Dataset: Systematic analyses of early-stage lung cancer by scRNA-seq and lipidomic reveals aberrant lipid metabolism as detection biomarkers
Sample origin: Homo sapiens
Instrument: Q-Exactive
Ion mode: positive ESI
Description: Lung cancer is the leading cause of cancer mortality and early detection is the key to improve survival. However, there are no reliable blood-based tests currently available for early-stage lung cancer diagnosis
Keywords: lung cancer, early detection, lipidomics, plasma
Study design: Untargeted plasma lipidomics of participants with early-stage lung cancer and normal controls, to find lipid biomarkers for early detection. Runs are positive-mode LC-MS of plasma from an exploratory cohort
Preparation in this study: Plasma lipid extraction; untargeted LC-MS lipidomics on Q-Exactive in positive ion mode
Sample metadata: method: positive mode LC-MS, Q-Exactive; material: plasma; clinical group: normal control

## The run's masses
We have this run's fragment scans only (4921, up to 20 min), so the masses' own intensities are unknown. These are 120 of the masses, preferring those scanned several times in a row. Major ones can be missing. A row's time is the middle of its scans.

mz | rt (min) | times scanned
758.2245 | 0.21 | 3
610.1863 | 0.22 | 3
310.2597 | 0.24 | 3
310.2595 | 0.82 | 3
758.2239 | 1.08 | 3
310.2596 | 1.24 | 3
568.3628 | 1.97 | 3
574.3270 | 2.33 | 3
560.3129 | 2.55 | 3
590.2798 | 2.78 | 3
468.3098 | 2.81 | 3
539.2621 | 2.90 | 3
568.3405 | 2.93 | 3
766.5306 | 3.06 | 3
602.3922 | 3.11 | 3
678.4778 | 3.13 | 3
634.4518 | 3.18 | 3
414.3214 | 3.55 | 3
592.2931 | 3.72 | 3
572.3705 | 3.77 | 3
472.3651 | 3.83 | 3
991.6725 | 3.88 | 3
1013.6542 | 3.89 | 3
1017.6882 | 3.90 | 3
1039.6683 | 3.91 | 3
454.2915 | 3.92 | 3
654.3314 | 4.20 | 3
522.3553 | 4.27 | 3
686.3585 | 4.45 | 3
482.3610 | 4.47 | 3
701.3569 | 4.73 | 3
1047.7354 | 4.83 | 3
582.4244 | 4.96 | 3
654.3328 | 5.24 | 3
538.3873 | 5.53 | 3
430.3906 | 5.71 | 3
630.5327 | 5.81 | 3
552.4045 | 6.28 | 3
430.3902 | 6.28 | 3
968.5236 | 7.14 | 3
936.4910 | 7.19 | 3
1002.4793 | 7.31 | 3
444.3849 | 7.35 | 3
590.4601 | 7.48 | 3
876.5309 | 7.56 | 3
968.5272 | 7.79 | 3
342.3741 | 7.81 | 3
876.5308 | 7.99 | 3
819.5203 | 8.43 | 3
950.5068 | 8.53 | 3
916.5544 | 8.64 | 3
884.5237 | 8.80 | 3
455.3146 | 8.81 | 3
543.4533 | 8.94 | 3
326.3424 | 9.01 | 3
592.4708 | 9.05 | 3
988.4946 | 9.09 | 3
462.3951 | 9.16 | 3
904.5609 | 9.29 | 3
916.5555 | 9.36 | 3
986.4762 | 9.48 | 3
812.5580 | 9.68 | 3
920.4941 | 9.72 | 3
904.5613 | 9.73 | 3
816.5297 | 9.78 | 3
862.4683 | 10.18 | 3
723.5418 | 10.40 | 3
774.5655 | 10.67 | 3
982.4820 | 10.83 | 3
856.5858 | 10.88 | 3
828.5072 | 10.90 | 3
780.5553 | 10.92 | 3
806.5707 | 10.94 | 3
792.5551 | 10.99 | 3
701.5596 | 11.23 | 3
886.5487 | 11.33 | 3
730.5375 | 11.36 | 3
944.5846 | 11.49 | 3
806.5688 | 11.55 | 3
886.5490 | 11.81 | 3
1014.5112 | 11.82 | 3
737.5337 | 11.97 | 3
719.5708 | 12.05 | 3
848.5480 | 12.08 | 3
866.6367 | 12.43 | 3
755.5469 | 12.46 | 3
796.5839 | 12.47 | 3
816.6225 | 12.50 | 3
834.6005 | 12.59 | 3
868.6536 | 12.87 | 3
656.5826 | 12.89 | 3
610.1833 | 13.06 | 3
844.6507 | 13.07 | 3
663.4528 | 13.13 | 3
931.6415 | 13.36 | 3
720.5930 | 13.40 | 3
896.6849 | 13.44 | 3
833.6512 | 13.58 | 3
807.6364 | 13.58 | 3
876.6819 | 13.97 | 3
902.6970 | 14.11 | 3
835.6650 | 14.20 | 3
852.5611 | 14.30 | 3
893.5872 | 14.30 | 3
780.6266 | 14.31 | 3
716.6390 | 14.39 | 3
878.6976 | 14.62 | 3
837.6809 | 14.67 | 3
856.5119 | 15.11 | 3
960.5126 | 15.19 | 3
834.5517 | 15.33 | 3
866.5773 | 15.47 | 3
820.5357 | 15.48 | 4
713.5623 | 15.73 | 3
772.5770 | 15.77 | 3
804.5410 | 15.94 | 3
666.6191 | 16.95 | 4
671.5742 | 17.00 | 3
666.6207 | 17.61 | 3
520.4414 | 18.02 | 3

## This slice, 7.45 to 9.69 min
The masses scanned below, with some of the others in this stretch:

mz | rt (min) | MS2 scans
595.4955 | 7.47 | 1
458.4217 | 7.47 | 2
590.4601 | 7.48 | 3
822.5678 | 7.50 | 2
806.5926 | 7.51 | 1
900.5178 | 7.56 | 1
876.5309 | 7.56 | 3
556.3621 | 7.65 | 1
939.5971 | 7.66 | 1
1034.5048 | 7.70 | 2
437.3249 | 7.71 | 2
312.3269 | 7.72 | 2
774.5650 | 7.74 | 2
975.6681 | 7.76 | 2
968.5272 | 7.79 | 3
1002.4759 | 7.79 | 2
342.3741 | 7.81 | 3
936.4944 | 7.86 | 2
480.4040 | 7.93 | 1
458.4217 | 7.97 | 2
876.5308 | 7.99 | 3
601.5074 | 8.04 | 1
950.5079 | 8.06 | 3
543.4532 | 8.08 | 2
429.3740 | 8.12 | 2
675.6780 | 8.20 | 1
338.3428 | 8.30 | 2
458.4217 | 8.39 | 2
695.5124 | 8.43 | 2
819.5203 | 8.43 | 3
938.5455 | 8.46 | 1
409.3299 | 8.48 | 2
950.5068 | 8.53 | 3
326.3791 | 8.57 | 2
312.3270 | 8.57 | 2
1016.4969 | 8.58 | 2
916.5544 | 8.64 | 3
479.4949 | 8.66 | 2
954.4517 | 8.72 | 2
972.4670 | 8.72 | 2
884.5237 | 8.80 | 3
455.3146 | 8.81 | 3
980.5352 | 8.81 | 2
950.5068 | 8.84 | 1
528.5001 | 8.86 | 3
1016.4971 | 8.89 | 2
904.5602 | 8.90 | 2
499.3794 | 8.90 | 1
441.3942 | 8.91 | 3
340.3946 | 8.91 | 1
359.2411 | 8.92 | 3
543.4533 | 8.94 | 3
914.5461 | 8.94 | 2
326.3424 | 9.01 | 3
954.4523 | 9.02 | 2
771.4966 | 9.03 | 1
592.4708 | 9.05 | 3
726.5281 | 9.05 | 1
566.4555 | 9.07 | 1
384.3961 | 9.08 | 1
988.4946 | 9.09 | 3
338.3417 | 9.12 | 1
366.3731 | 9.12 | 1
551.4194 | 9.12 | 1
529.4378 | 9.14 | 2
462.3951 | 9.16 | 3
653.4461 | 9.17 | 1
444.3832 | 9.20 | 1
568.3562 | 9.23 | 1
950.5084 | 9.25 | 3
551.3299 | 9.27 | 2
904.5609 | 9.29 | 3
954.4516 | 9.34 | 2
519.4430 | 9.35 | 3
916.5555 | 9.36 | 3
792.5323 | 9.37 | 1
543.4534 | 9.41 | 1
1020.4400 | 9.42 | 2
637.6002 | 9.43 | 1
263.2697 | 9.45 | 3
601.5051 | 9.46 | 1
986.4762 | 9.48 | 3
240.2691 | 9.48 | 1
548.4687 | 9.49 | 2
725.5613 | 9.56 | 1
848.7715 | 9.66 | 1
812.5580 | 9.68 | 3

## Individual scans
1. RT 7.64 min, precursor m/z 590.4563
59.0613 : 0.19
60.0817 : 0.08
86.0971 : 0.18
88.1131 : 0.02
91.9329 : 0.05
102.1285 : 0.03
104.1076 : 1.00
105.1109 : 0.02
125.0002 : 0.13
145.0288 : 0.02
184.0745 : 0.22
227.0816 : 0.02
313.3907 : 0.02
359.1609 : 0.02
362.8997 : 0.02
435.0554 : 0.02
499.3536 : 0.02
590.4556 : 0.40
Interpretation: Ion formula C32H65NO6P+; adduct and structure open. (p = 0.98). Class: Glycerophospholipids.
Peak formulas, by exact mass: m/z 60.0817 C3H10N+; m/z 86.0971 C5H12N+; m/z 104.1076 C5H14NO+; m/z 125.0002 C2H6O4P+; m/z 590.4556 precursor

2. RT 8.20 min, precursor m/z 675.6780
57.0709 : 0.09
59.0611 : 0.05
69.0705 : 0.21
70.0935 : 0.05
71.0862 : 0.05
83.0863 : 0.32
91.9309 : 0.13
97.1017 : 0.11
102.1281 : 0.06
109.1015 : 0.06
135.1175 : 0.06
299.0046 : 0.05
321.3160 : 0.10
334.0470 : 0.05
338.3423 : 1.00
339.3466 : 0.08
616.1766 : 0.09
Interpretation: Ion formula C44H87N2O2+; adduct and structure open. (p = 0.97).
Peak formulas, by exact mass: m/z 57.0709 C4H9+; m/z 59.0611 C2H7N2+; m/z 69.0705 C5H9+; m/z 71.0862 C5H11+; m/z 83.0863 C6H11+; m/z 97.1017 C7H13+; m/z 102.1281 C6H16N+; m/z 109.1015 C8H13+; m/z 135.1175 C10H15+; m/z 321.3160 C22H41O+; m/z 338.3423 C22H44NO+

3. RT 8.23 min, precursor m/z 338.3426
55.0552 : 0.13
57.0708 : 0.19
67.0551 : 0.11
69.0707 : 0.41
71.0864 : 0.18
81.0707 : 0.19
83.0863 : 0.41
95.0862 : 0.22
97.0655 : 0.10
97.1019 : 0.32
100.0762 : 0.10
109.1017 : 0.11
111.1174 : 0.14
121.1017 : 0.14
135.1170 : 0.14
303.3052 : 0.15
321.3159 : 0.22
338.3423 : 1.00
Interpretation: Ion formula C22H44NO+; adduct and structure open. (p = 1.00). Class: Fatty Acyls. Possibly formed in the source.
Peak formulas, by exact mass: m/z 55.0552 C4H7+; m/z 57.0708 C4H9+; m/z 67.0551 C5H7+; m/z 69.0707 C5H9+; m/z 71.0864 C5H11+; m/z 81.0707 C6H9+; m/z 83.0863 C6H11+; m/z 95.0862 C7H11+; m/z 97.0655 C6H9O+; m/z 97.1019 C7H13+; m/z 100.0762 C5H10NO+; m/z 109.1017 C8H13+; m/z 111.1174 C8H15+; m/z 121.1017 C9H13+; m/z 135.1170 C10H15+; m/z 303.3052 C22H39+; m/z 321.3159 C22H41O+; m/z 338.3423 precursor

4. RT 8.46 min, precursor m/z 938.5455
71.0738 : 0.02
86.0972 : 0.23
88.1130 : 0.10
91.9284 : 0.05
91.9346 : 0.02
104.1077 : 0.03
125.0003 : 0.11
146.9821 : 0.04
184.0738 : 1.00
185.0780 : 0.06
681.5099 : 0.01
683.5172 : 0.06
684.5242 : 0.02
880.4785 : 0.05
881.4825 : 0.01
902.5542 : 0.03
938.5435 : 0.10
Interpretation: Low-mass fragments fit 88.1130 C5H14N+, 86.0972 C5H12N+.

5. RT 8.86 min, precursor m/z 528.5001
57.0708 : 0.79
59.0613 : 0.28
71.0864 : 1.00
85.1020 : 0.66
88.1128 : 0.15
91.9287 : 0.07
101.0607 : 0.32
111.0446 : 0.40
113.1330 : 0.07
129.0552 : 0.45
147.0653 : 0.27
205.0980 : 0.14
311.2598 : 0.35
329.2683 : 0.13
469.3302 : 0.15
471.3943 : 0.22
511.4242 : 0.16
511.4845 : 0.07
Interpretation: Ion C32H66NO4+, likely [M+NH4]+ of C32H62O4; structure open. (p = 0.87). Class: Fatty Acyls.
Possible structures for C32H62O4 [M+NH4]+ (probability): bis(11-methyldodecyl) hexanedioate, CC(C)CCCCCCCCCCOC(=O)CCCCC(=O)OCCCCCCCCCCC(C)C (0.16); ditridecyl hexanedioate, CCCCCCCCCCCCCOC(=O)CCCCC(=O)OCCCCCCCCCCCCC (0.12); none of these (0.72)
Peak formulas, by exact mass: m/z 57.0708 C4H9+; m/z 71.0864 C5H11+; m/z 85.1020 C6H13+; m/z 101.0607 C5H9O2+; m/z 111.0446 C6H7O2+; m/z 113.1330 C8H17+; m/z 129.0552 C6H9O3+; m/z 147.0653 C6H11O4+; m/z 329.2683 C19H37O4+

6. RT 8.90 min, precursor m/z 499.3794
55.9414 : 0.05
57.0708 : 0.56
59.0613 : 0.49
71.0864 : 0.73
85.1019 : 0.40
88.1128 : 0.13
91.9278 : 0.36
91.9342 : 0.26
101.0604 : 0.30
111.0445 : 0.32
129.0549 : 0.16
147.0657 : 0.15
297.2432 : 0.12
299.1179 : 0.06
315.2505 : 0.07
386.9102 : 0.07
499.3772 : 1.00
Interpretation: Low-mass fragments fit 88.1128 C5H14N+, 85.1019 C6H13+, 71.0864 C5H11+, 59.0613 C2H7N2+, 57.0708 C4H9+.

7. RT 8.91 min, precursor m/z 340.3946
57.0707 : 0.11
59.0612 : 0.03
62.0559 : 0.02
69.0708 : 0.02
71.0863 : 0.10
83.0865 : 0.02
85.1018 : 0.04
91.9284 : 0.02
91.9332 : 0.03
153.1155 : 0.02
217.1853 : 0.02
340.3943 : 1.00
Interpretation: Best ion formula, uncertain: C23H50N+. This scan alone may not settle the call. (p = 0.78).
Peak formulas, by exact mass: m/z 57.0707 C4H9+; m/z 69.0708 C5H9+; m/z 71.0863 C5H11+; m/z 83.0865 C6H11+; m/z 85.1018 C6H13+; m/z 340.3943 precursor

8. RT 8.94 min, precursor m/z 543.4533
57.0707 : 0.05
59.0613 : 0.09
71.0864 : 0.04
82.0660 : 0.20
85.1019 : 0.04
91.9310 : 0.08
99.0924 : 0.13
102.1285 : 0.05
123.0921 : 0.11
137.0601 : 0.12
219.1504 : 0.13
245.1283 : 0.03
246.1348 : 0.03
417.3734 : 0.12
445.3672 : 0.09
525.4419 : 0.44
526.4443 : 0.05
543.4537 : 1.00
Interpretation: Ranked ion formulas (unconfirmed): C34H59N2O3+, score 0.82. The first would be C34H58N2O3 as [M+H]+. Under C34H59N2O3+: peaks explained: 525.4419 C34H57N2O2+, 445.3672 C29H49O3+, 417.3734 C28H49O2+, 245.1283 C14H17N2O2+, 219.1504 C13H19N2O+, 137.0601 C8H9O2+, 123.0921 C7H11N2+, 102.1285 C6H16N+, 99.0924 C5H11N2+, 85.1019 C6H13+, 82.0660 C5H8N+, 71.0864 C5H11+, 59.0613 C2H7N2+, 57.0707 C4H9+.

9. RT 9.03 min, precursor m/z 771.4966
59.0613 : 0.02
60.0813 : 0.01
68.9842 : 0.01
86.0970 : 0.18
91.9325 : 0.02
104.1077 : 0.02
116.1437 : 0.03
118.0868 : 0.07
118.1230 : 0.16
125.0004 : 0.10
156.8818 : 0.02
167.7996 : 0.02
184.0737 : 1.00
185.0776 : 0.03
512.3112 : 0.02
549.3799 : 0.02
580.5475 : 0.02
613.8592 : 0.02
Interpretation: Low-mass fragments fit 118.1230 C6H16NO+, 118.0868 C5H12NO2+, 86.0970 C5H12N+.

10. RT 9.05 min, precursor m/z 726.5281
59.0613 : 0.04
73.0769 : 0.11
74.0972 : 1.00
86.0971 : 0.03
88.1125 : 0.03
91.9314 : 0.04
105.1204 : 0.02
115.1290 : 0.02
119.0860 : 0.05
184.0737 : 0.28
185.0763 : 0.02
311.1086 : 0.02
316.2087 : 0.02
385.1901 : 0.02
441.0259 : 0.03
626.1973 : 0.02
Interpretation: Low-mass fragments fit 74.0972 C4H12N+, 73.0769 C3H9N2+.

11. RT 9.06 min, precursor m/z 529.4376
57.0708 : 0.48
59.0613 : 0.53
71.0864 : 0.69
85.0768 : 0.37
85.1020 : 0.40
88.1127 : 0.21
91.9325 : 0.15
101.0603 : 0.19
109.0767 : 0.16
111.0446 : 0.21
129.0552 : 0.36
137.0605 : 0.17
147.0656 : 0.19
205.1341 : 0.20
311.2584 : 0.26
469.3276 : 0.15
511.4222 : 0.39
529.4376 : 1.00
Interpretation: Low-mass fragments fit 109.0767 C6H9N2+, 88.1127 C5H14N+, 85.1020 C6H13+, 85.0768 C4H9N2+, 71.0864 C5H11+, 59.0613 C2H7N2+, 57.0708 C4H9+. Ranked ion formulas (unconfirmed): C33H57N2O3+, score 0.23.

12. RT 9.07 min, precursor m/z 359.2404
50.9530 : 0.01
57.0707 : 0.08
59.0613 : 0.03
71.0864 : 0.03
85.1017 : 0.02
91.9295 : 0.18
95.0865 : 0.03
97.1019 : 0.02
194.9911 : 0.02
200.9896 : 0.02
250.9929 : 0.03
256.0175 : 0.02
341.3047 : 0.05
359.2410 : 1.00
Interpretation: Ion formula C17H36NaO6+; adduct and structure open. Another ion of the same compound would help confirm this.

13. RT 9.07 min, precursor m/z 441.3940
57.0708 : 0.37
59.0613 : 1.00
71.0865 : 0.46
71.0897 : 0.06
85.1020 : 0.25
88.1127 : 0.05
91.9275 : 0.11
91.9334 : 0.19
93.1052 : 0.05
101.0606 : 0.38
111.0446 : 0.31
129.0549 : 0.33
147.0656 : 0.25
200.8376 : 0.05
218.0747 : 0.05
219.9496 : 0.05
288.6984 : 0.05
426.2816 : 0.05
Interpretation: Ion C27H53O4+, likely [M+H]+ of C27H52O4; structure open. (p = 0.88). Class: Fatty Acyls.
Possible structures for C27H52O4 [M+H]+ (probability): CCCCCCCCCCCCCOC(=O)CCCCC(=O)OCCCCCCCC (in silico) (0.14); none of these (0.86)
Peak formulas, by exact mass: m/z 57.0708 C4H9+; m/z 71.0865 C5H11+; m/z 85.1020 C6H13+; m/z 101.0606 C5H9O2+; m/z 111.0446 C6H7O2+; m/z 129.0549 C6H9O3+; m/z 147.0656 C6H11O4+

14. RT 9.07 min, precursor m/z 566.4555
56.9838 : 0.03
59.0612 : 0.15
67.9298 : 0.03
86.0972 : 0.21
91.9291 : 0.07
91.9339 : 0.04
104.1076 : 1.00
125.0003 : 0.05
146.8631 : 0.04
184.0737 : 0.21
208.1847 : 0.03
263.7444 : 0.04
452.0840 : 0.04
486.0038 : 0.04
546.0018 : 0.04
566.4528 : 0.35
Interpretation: Probably PC O-22:0, C30H64NO6P, as [M+H]+. (p = 0.79).
Peak formulas, by exact mass: m/z 86.0972 C5H12N+; m/z 104.1076 C5H14NO+; m/z 125.0003 C2H6O4P+; m/z 566.4528 precursor

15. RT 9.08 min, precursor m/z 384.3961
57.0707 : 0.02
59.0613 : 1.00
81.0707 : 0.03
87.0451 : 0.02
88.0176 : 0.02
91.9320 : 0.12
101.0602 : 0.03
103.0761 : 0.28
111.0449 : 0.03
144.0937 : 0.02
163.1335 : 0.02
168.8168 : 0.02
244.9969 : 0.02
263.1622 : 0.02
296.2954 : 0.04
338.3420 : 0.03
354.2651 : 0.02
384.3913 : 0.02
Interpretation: Low-mass fragments fit 59.0613 C2H7N2+. Ranked ion formulas (unconfirmed): C23H50N3O+, score 0.09.

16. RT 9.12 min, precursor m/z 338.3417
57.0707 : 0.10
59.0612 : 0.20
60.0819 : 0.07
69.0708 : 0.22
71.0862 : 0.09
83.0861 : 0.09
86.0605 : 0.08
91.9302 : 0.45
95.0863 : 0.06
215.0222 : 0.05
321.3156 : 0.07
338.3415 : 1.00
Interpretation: Ion formula C22H44NO+; adduct and structure open. (p = 1.00).
Peak formulas, by exact mass: m/z 57.0707 C4H9+; m/z 60.0819 C3H10N+; m/z 69.0708 C5H9+; m/z 71.0862 C5H11+; m/z 83.0861 C6H11+; m/z 86.0605 C4H8NO+; m/z 95.0863 C7H11+; m/z 321.3156 C22H41O+; m/z 338.3415 precursor

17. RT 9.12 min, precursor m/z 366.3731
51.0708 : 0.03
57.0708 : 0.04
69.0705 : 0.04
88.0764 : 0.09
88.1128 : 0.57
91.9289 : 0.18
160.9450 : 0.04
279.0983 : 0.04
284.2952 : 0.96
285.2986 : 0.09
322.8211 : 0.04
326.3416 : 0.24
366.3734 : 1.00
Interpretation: Ion C24H48NO+, likely [M+H]+ of C24H47NO; structure open. (p = 0.73).
Peak formulas, by exact mass: m/z 57.0708 C4H9+; m/z 88.0764 C4H10NO+; m/z 88.1128 C5H14N+; m/z 284.2952 C18H38NO+; m/z 326.3416 C21H44NO+; m/z 366.3734 precursor

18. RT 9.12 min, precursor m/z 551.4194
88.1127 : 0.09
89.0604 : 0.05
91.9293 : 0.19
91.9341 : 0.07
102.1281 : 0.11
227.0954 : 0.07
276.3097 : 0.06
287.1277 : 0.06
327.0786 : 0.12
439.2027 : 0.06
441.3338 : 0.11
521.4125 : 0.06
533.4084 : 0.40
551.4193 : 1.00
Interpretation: Mass differences fit H2O to 533.4084, CH2O to 521.4125. Low-mass fragments fit 102.1281 C6H16N+, 89.0604 C4H9O2+, 88.1127 C5H14N+.

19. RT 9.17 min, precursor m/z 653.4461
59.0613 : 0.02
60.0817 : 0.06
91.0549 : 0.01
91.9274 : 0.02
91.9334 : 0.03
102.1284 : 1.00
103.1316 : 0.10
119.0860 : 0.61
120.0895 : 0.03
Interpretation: Low-mass fragments fit 119.0860 C9H11+, 102.1284 C6H16N+, 60.0817 C3H10N+.

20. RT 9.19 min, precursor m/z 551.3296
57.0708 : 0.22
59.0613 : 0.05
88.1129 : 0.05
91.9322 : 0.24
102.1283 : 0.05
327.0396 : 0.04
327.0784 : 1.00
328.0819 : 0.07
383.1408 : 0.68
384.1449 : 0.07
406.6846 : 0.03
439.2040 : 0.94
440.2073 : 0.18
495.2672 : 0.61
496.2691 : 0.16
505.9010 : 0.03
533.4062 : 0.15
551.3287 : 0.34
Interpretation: Tentatively bis(2,4-ditert-butylphenyl) phenyl phosphate, CC(C)(C)c1ccc(OP(=O)(Oc2ccccc2)Oc2ccc(C(C)(C)C)cc2C(C)(C)C)c(C(C)(C)C)c1 (C34H47O4P, [M+H]+). (p = 0.68). Class: Organic phosphoric acids and derivatives.
Possible structures for C34H47O4P [M+H]+ (probability): bis(2,4-ditert-butylphenyl) phenyl phosphate, CC(C)(C)c1ccc(OP(=O)(Oc2ccccc2)Oc2ccc(C(C)(C)C)cc2C(C)(C)C)c(C(C)(C)C)c1 (0.68); none of these (0.32)
Peak formulas, by exact mass: m/z 57.0708 C4H9+; m/z 327.0784 C18H16O4P+; m/z 383.1408 C22H24O4P+; m/z 439.2040 C26H32O4P+; m/z 495.2672 C30H40O4P+; m/z 551.3287 precursor

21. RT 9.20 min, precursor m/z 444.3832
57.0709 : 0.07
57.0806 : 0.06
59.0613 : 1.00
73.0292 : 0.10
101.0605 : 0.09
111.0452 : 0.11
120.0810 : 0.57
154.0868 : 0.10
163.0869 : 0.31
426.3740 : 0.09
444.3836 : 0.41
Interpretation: Best ion formula, uncertain: C29H50NO2+. Another ion of the same compound would help confirm this. Much of the strong signal is not assigned to this ion.

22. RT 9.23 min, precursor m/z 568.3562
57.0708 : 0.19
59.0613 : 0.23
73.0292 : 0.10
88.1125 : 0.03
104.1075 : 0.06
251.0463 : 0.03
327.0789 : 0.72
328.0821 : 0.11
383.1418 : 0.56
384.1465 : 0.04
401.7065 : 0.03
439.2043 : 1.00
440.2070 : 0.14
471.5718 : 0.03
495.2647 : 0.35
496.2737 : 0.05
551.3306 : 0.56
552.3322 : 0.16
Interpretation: Comes out with scan 20, and the two masses fit one molecule, C34H47O4P, as [M+H]+ there and [M+NH4]+ here. So this ion is probably C34H51NO4P+.
Possible structures for C34H47O4P [M+NH4]+ (probability): bis(2,4-ditert-butylphenyl) phenyl phosphate, CC(C)(C)c1ccc(OP(=O)(Oc2ccccc2)Oc2ccc(C(C)(C)C)cc2C(C)(C)C)c(C(C)(C)C)c1 (0.44); CC(C)(C)c1ccc(OP(=O)(Oc2ccc(C(C)(C)C)cc2)Oc2ccc(C(C)(C)C)cc2C(C)(C)C)cc1 (in silico) (0.04); none of these (0.52)
Peak formulas, by exact mass: m/z 57.0708 C4H9+; m/z 327.0789 C18H16O4P+; m/z 383.1418 C22H24O4P+; m/z 439.2043 C26H32O4P+; m/z 495.2647 C30H40O4P+; m/z 551.3306 C34H48O4P+

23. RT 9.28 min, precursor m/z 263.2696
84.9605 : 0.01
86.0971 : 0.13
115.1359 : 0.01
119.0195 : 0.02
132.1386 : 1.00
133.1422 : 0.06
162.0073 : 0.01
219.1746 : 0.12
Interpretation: Best ion formula, uncertain: C14H35N2O2+. (p = 0.78).
Peak formulas, by exact mass: m/z 86.0971 C5H12N+; m/z 132.1386 C7H18NO+

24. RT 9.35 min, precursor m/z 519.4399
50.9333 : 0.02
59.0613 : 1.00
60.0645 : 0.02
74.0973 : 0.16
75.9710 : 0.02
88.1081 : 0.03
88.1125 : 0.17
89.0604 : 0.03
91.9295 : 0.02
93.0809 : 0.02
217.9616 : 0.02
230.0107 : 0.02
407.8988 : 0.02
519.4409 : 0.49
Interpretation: Ion formula C31H60NaO4+; adduct and structure open. Another ion of the same compound would help confirm this. Much of the strong signal is not assigned to this ion.

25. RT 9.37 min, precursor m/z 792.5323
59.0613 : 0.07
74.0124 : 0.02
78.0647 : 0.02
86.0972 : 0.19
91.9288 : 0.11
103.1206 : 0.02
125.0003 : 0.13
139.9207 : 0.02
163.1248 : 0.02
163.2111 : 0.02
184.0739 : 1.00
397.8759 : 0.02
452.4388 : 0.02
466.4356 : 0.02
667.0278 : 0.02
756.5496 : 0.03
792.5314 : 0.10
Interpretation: Low-mass fragments fit 86.0972 C5H12N+, 59.0613 C2H7N2+.

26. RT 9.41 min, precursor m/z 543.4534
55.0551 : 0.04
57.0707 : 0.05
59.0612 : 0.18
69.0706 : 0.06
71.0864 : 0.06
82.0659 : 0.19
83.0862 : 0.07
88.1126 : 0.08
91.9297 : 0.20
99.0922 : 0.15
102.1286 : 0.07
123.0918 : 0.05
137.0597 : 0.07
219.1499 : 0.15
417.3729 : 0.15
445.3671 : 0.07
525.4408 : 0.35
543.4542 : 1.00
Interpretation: Low-mass fragments fit 102.1286 C6H16N+, 99.0922 C5H11N2+, 88.1126 C5H14N+, 83.0862 C6H11+, 82.0659 C5H8N+, 71.0864 C5H11+, 69.0706 C5H9+, 59.0612 C2H7N2+, 57.0707 C4H9+, 55.0551 C4H7+.

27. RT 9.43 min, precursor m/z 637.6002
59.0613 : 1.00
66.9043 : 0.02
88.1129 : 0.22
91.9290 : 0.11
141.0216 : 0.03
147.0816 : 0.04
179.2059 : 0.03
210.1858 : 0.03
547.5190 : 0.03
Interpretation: Low-mass fragments fit 88.1129 C5H14N+, 59.0613 C2H7N2+. Ranked ion formulas (unconfirmed): C43H77N2O+, score 0.11.

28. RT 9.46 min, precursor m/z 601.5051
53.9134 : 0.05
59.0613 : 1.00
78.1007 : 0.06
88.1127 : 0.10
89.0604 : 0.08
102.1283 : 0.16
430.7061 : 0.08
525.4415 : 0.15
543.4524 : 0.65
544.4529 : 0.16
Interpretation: Low-mass fragments fit 102.1283 C6H16N+, 89.0604 C4H9O2+, 88.1127 C5H14N+, 59.0613 C2H7N2+.

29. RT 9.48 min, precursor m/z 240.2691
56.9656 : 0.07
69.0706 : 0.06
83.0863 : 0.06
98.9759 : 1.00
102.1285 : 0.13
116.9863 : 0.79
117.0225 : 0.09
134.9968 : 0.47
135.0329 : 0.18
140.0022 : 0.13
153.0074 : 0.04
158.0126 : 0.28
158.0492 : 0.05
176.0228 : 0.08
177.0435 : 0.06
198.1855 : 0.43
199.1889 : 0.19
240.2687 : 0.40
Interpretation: Ion formula C16H34N+; adduct and structure open. This scan alone may not settle the call. Much of the strong signal is not assigned to this ion.

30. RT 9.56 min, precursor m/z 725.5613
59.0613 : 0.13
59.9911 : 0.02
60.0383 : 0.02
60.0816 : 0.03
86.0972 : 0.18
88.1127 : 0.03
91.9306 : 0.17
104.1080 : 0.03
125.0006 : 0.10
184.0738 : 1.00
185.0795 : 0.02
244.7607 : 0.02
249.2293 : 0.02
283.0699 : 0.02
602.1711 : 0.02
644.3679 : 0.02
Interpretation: Probably SM 36:4;O2, C41H77N2O6P, as [M+H]+. (p = 0.88).
Peak formulas, by exact mass: m/z 59.0613 C2H7N2+; m/z 86.0972 C5H12N+; m/z 125.0006 C2H6O4P+

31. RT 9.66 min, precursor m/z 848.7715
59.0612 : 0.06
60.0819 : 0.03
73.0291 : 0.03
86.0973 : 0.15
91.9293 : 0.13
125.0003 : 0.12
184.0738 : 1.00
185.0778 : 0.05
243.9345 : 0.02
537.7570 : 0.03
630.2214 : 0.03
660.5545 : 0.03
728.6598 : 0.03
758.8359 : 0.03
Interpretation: Low-mass fragments fit 86.0973 C5H12N+, 59.0612 C2H7N2+.

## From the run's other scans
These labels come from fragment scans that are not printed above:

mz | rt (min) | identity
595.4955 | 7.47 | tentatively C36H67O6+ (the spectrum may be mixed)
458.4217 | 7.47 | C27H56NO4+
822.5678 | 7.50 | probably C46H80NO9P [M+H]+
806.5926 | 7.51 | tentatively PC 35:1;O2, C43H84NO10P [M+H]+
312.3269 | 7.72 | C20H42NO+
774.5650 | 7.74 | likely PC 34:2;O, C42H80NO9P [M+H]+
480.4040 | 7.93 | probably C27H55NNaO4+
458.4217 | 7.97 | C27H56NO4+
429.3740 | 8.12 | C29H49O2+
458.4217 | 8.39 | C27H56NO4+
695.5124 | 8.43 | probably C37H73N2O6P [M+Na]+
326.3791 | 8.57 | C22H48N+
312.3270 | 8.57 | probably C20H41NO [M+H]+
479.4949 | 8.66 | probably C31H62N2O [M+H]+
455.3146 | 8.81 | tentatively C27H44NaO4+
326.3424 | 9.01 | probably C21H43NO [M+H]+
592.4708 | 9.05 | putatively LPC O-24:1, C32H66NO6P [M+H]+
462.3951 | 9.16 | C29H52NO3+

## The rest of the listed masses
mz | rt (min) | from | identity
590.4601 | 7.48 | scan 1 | C32H65NO6P+
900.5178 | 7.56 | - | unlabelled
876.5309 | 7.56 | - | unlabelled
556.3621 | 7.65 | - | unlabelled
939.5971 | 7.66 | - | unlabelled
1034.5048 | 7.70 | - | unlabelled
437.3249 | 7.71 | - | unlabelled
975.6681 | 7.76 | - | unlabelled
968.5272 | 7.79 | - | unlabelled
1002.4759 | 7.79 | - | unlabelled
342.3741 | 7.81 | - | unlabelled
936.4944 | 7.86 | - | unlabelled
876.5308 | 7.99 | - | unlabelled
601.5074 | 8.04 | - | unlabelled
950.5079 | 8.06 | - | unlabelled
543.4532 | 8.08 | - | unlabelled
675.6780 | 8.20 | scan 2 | C44H87N2O2+
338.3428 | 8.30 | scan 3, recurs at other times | C22H44NO+ (perhaps background, or a peak's tail)
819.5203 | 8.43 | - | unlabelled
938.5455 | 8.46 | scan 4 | unlabelled
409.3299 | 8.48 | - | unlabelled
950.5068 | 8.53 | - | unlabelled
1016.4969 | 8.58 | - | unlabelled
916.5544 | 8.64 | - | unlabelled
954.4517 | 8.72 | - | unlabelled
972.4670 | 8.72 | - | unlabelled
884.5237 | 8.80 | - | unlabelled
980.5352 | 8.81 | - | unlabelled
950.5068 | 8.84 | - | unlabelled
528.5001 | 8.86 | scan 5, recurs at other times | probably C32H62O4 [M+NH4]+ (perhaps background, or a peak's tail)
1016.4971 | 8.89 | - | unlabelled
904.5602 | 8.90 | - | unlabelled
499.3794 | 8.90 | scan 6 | unlabelled
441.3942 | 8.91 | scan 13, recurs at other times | probably C27H52O4 [M+H]+ (perhaps background, or a peak's tail)
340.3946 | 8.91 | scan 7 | tentatively C23H50N+
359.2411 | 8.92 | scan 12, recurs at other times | probably C17H36NaO6+ (perhaps background, or a peak's tail)
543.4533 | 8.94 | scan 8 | unlabelled
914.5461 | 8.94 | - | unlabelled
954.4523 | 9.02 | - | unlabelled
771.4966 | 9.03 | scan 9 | unlabelled
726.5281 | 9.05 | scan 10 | unlabelled
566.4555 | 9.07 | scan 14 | likely PC O-22:0, C30H64NO6P [M+H]+
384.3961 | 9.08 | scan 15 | unlabelled
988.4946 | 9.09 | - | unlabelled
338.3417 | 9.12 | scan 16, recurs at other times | C22H44NO+ (perhaps background, or a peak's tail)
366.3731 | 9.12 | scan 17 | probably C24H47NO [M+H]+
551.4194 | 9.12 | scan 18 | unlabelled
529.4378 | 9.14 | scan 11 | unlabelled
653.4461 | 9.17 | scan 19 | unlabelled
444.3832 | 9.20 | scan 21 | tentatively C29H50NO2+ (the spectrum may be mixed)
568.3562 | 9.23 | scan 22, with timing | probably [M+NH4]+ of the molecule that gives 551.3299 (tentatively bis(2,4-ditert-butylphenyl) phenyl phosphate), usually a lab contaminant
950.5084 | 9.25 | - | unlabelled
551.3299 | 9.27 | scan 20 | tentatively bis(2,4-ditert-butylphenyl) phenyl phosphate, C34H47O4P [M+H]+, usually a lab contaminant
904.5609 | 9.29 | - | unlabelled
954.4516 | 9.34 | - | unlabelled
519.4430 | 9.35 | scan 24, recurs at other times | probably C31H60NaO4+ (the spectrum may be mixed) (perhaps background, or a peak's tail)
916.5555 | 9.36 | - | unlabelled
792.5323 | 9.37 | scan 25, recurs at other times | unlabelled (perhaps background, or a peak's tail)
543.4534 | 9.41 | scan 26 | unlabelled
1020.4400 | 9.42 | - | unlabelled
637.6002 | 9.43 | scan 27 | unlabelled
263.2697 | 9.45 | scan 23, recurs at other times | tentatively C14H35N2O2+ (perhaps background, or a peak's tail)
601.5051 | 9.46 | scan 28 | unlabelled
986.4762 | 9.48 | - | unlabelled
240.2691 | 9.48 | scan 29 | probably C16H34N+ (the spectrum may be mixed)
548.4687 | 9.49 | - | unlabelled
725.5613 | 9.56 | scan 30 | likely SM 36:4;O2, C41H77N2O6P [M+H]+
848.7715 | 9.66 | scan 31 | unlabelled
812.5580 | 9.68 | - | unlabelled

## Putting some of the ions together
- At 9.27 min, 2 masses probably come from one molecule, tentatively bis(2,4-ditert-butylphenyl) phenyl phosphate (C34H47O4P), usually a lab contaminant: 551.3299 [M+H]+ and 568.3562 [M+NH4]+.